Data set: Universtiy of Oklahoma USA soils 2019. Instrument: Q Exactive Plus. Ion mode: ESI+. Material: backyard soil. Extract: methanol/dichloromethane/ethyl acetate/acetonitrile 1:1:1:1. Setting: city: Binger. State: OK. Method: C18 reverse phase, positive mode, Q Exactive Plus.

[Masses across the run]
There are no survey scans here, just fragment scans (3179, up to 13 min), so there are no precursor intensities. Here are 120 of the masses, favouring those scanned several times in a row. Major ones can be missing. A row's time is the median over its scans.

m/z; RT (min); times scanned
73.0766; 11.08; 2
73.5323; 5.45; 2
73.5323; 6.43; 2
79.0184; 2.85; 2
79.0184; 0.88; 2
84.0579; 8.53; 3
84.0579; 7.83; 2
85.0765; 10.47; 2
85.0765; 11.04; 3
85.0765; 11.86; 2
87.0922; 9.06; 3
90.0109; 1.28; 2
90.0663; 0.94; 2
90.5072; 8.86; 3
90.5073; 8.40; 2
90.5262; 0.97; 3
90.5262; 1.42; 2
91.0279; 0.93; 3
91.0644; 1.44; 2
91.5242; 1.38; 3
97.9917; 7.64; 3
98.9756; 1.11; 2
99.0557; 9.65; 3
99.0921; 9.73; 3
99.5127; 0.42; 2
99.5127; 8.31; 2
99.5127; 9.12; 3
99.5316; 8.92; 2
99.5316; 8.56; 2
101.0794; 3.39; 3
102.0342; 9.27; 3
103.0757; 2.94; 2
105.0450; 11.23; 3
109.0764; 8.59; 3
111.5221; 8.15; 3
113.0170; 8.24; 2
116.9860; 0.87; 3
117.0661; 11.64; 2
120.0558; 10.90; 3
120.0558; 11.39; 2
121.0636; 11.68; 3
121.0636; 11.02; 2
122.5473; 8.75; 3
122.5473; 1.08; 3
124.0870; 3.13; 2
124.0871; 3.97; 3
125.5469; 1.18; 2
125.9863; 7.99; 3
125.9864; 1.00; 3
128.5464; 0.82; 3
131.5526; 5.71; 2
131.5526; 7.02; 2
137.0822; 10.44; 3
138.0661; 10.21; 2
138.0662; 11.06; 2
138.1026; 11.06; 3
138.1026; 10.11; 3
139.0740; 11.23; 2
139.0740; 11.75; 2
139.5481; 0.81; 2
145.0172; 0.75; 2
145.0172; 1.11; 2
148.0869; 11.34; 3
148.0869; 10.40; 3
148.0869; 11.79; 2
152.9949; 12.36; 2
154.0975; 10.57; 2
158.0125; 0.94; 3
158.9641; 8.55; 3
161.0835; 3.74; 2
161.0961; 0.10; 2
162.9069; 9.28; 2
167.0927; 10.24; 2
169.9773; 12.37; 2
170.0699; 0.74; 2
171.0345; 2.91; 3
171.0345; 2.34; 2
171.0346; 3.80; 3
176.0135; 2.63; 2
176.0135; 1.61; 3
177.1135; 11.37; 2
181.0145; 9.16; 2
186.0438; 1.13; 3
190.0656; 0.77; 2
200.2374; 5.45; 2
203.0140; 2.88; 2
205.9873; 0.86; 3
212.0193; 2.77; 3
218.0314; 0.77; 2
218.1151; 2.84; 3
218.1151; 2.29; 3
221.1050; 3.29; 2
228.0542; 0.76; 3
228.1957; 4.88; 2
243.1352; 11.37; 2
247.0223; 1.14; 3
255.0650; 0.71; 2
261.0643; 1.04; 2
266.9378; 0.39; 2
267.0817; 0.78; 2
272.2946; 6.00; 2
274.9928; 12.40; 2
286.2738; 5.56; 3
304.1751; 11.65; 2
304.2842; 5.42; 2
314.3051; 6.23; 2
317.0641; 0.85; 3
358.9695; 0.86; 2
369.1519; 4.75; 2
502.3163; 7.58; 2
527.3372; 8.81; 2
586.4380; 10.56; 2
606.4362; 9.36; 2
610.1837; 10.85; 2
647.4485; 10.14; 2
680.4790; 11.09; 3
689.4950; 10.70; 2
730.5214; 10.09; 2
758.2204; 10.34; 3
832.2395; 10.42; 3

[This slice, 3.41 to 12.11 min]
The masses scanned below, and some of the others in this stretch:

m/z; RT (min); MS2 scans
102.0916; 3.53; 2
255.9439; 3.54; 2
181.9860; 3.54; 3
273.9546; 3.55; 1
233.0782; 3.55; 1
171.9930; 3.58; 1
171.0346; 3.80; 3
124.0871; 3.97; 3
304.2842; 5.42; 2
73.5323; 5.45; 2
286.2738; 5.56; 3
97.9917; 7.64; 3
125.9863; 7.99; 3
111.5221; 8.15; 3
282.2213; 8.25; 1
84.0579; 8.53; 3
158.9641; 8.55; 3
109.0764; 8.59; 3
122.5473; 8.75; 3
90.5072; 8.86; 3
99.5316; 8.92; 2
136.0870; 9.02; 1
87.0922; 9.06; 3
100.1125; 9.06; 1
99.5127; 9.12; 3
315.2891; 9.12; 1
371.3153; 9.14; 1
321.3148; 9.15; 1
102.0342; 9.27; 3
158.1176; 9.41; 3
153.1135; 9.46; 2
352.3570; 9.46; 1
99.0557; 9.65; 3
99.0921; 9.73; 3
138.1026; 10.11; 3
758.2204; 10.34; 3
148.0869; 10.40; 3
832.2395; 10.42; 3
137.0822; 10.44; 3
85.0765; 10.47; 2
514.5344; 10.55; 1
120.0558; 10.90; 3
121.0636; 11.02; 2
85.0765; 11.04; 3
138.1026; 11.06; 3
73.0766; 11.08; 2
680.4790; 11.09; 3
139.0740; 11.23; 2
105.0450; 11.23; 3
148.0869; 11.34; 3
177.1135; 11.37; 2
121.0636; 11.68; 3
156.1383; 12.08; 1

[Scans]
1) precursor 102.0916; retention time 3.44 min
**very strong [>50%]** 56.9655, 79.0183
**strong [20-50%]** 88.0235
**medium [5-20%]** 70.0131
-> Best ion formula, uncertain: C5H12NO+. This spectrum alone may not be enough to confirm it. Some main peaks are unassigned, so the spectrum may be mixed.

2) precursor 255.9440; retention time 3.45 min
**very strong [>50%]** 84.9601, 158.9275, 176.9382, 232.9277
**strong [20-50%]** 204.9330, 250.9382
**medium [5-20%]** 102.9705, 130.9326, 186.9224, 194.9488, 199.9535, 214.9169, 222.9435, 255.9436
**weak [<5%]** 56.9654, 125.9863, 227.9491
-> Likely inorganic or metal-containing ion. (p = 0.80)

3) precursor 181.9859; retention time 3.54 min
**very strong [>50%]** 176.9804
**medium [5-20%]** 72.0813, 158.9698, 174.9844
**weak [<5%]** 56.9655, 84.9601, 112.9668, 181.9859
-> Likely inorganic or metal-containing ion. (p = 0.80)

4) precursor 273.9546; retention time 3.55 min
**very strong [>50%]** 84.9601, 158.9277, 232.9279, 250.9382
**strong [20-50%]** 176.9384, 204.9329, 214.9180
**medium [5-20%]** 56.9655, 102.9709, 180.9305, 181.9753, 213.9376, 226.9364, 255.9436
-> Likely inorganic or metal-containing ion. (p = 0.80)

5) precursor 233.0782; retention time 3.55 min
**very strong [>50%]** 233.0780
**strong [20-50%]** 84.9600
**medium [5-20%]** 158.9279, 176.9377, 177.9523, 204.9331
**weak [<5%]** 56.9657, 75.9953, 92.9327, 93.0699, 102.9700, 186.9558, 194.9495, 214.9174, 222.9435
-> Likely inorganic or metal-containing ion. (p = 0.80)

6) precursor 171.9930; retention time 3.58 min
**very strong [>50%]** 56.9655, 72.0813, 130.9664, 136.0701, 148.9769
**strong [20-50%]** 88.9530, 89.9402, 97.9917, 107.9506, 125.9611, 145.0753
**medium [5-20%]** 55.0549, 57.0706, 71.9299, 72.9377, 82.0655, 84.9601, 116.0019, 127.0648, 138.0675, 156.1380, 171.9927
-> Reads as iron adduct ion (FeC4H8N2O2+). (p = 0.93)

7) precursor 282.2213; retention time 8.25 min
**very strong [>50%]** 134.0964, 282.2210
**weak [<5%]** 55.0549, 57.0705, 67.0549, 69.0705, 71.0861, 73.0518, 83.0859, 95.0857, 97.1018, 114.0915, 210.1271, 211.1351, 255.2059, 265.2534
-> The ion is C20H28N+. (p = 1.00).
Peak formulas, by exact mass:
282.2210 C20H28N+ precursor
210.1271 C15H16N+
134.0964 C9H12N+
97.1018 C7H13+
95.0857 C7H11+
83.0859 C6H11+
69.0705 C5H9+
57.0705 C4H9+
Candidates for C20H27N [M+H]+, with the chance of each:
0.10 DBDPA, CC(C)(C)c1ccc(Nc2ccc(C(C)(C)C)cc2)cc1
0.05 N-phenyl-4-(2,4,4-trimethylpentan-2-yl)aniline, CC(C)(C)CC(C)(C)c1ccc(Nc2ccccc2)cc1
0.85 none of these

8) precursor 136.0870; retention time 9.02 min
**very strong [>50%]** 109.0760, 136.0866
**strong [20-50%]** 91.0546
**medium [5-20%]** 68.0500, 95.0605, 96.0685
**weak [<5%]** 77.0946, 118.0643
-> The ion is C7H10N3+. (p = 1.00).
Peak formulas, by exact mass:
136.0866 C7H10N3+ precursor
109.0760 C6H9N2+
95.0605 C5H7N2+
68.0500 C4H6N+

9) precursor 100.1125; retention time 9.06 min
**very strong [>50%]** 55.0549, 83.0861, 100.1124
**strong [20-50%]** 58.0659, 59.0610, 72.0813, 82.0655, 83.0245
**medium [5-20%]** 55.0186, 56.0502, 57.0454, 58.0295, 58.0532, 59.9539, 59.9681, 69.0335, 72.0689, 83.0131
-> Likely formula C6H13N ([M+H]+, ion C6H14N+). (p = 0.95). Class: Organonitrogen compounds.
Peak formulas, by exact mass:
100.1124 C6H14N+ precursor
83.0861 C6H11+
72.0813 C4H10N+
58.0659 C3H8N+
56.0502 C3H6N+
55.0549 C4H7+

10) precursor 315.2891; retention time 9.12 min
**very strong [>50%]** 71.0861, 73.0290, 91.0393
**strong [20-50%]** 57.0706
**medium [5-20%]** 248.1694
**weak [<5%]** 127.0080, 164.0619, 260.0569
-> Likely formula C19H38O3 ([M+H]+, ion C19H39O3+). (p = 0.98).
Peak formulas, by exact mass:
91.0393 C3H7O3+
73.0290 C3H5O2+
71.0861 C5H11+
57.0706 C4H9+
Candidates for C19H38O3 [M+H]+, with the chance of each:
0.21 hexadecyl 3-hydroxypropanoate, CCCCCCCCCCCCCCCCOC(=O)CCO
0.06 hexadecyl 2-hydroxypropanoate, CCCCCCCCCCCCCCCCOC(=O)C(C)O
0.73 none of these

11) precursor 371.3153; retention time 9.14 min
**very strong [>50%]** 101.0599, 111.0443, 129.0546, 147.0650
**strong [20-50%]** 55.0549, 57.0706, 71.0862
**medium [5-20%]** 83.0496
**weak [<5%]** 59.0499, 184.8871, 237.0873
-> Level 2: Di(2-ethylhexyl) adipate | C22H42O4 | [M+H]+ | CCCCC(CC)COC(=O)CCCCC(=O)OCC(CC)CCCC Regioisomers cannot be ruled out by MS2.
Peak formulas, by exact mass:
147.0650 C6H11O4+
129.0546 C6H9O3+
111.0443 C6H7O2+
101.0599 C5H9O2+
83.0496 C5H7O+
71.0862 C5H11+
57.0706 C4H9+ (piece *CCCC)
55.0549 C4H7+

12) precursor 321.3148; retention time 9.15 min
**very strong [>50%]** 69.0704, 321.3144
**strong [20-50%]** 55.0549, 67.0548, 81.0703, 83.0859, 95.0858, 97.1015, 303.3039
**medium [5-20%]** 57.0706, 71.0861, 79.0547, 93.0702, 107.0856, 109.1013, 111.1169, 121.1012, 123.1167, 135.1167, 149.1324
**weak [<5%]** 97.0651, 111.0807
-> The ion is C22H41O+. (p = 1.00).
Peak formulas, by exact mass:
321.3144 C22H41O+ precursor
303.3039 C22H39+
149.1324 C11H17+
135.1167 C10H15+
123.1167 C9H15+
121.1012 C9H13+
111.1169 C8H15+
111.0807 C7H11O+
109.1013 C8H13+
107.0856 C8H11+
97.1015 C7H13+
97.0651 C6H9O+
95.0858 C7H11+
93.0702 C7H9+
83.0859 C6H11+
81.0703 C6H9+
79.0547 C6H7+
71.0861 C5H11+
69.0704 C5H9+
67.0548 C5H7+
57.0706 C4H9+
55.0549 C4H7+

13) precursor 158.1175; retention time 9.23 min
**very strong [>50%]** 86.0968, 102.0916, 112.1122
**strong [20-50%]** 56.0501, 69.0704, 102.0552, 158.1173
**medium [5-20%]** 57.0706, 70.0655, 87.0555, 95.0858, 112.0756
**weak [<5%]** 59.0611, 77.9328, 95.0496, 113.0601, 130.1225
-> Likely formula C8H15NO2 ([M+H]+, ion C8H16NO2+). (p = 0.86).
Peak formulas, by exact mass:
158.1173 C8H16NO2+ precursor
130.1225 C7H16NO+
113.0601 C6H9O2+
112.1122 C7H14N+
112.0756 C6H10NO+
102.0916 C5H12NO+
102.0552 C4H8NO2+
95.0858 C7H11+
95.0496 C6H7O+
86.0968 C5H12N+
70.0655 C4H8N+
69.0704 C5H9+
57.0706 C4H9+
56.0501 C3H6N+
Candidates for C8H15NO2 [M+H]+, with the chance of each:
0.13 2-(ethenylamino)-4-methylpentanoic acid, C=CNC(CC(C)C)C(=O)O
0.04 2-methyl-4-(2-methylpropyl)-1,3-oxazolidin-5-one, CC(C)CC1NC(C)OC1=O
0.83 none of these

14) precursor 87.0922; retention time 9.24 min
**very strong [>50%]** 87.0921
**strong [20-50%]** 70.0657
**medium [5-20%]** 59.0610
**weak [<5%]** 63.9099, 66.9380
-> The ion is C4H11N2+. (p = 1.00).
Peak formulas, by exact mass:
87.0921 C4H11N2+ precursor
70.0657 C4H8N+
59.0610 C2H7N2+
Candidates for C4H10N2 [M+H]+, with the chance of each:
0.08 3-iminobutan-2-amine, CC(=N)C(C)N
0.04 2-methylcyclopropane-1,1-diamine, CC1CC1(N)N
0.88 none of these

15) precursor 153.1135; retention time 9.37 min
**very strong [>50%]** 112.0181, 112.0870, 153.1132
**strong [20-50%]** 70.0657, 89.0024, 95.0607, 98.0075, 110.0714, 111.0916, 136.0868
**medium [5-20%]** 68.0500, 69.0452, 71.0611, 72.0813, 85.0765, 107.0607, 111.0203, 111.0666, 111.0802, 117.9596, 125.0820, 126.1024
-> The ion is C7H13N4+. (p = 0.97).
Peak formulas, by exact mass:
153.1132 C7H13N4+ precursor
136.0868 C7H10N3+
126.1024 C6H12N3+
125.0820 C5H9N4+
112.0870 C5H10N3+
111.0916 C6H11N2+
111.0666 C4H7N4+
110.0714 C5H8N3+
107.0607 C6H7N2+
95.0607 C5H7N2+
85.0765 C4H9N2+
72.0813 C4H10N+
71.0611 C3H7N2+
70.0657 C4H8N+
69.0452 C3H5N2+
68.0500 C4H6N+

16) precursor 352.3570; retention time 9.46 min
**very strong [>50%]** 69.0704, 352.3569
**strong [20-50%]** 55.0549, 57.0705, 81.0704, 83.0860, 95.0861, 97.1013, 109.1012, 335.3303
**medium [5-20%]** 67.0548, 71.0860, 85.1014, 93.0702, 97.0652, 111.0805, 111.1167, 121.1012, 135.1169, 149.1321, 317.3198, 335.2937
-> The ion is C23H46NO+. (p = 0.99). Class: Fatty Acyls.
Peak formulas, by exact mass:
352.3569 C23H46NO+ precursor
335.3303 C23H43O+
317.3198 C23H41+
149.1321 C11H17+
135.1169 C10H15+
121.1012 C9H13+
111.1167 C8H15+
111.0805 C7H11O+
109.1012 C8H13+
97.1013 C7H13+
97.0652 C6H9O+
95.0861 C7H11+
93.0702 C7H9+
85.1014 C6H13+
83.0860 C6H11+
81.0704 C6H9+
71.0860 C5H11+
69.0704 C5H9+
67.0548 C5H7+
57.0705 C4H9+
55.0549 C4H7+

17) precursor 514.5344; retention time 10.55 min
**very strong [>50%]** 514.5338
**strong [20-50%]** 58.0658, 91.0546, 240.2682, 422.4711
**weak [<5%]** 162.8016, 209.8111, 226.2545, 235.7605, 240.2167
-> Likely formula C36H68N ([M]+, ion C36H68N+). (p = 0.92).
Peak formulas, by exact mass:
514.5338 C36H68N+ precursor
422.4711 C29H60N+
240.2682 C16H34N+
226.2545 C15H32N+
91.0546 C7H7+
58.0658 C3H8N+

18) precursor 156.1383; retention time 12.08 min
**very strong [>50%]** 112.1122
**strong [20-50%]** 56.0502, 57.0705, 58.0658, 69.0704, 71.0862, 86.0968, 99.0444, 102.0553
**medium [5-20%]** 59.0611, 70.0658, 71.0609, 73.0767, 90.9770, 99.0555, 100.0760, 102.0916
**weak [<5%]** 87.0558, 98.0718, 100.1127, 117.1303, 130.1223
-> The ion is C9H18NO+. (p = 1.00).
Peak formulas, by exact mass:
112.1122 C7H14N+
102.0916 C5H12NO+
100.0760 C5H10NO+
86.0968 C5H12N+
71.0862 C5H11+
70.0658 C4H8N+
69.0704 C5H9+
58.0658 C3H8N+
57.0705 C4H9+
56.0502 C3H6N+

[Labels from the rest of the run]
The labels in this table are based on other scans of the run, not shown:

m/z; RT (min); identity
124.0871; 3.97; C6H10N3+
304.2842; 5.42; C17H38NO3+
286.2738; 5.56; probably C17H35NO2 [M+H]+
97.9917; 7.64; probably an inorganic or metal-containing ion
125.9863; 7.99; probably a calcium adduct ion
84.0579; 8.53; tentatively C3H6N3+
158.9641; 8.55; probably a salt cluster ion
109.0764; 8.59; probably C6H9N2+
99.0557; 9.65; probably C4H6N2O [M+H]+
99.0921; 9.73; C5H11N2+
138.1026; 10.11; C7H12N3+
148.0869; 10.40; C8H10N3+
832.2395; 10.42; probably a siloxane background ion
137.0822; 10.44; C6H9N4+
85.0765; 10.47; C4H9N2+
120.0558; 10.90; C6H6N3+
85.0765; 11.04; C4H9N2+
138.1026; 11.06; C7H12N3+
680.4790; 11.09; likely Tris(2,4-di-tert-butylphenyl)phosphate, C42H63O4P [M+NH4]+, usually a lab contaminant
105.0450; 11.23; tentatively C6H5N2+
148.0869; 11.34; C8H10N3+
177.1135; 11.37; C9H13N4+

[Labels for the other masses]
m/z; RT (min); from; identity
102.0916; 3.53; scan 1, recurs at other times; tentatively C5H12NO+ (the spectrum may be mixed) (perhaps background, or a peak's tail)
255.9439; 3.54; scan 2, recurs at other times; probably an inorganic or metal-containing ion (perhaps background, or a peak's tail)
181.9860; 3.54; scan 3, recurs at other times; probably an inorganic or metal-containing ion (perhaps background, or a peak's tail)
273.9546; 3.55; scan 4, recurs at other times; probably an inorganic or metal-containing ion (perhaps background, or a peak's tail)
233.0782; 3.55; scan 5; probably an inorganic or metal-containing ion
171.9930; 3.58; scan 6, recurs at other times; probably an iron adduct ion (perhaps background, or a peak's tail)
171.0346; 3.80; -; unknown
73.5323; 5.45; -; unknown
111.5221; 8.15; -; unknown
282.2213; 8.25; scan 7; C20H28N+
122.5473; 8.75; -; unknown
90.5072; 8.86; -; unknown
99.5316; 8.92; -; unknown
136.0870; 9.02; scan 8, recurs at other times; C7H10N3+ (perhaps background, or a peak's tail)
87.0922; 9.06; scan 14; C4H11N2+
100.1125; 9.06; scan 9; probably C6H13N [M+H]+
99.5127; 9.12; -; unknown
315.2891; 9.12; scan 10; probably C19H38O3 [M+H]+
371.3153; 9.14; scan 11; putatively Di(2-ethylhexyl) adipate, C22H42O4 [M+H]+, usually a lab contaminant
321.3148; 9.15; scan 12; C22H41O+
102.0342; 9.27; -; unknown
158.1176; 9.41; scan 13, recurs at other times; probably C8H15NO2 [M+H]+ (perhaps background, or a peak's tail)
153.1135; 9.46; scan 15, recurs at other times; C7H13N4+ (perhaps background, or a peak's tail)
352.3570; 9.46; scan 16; C23H46NO+
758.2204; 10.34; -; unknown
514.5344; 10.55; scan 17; probably C36H68N [M]+
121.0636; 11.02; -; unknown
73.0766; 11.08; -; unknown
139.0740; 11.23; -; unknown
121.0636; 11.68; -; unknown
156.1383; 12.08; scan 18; C9H18NO+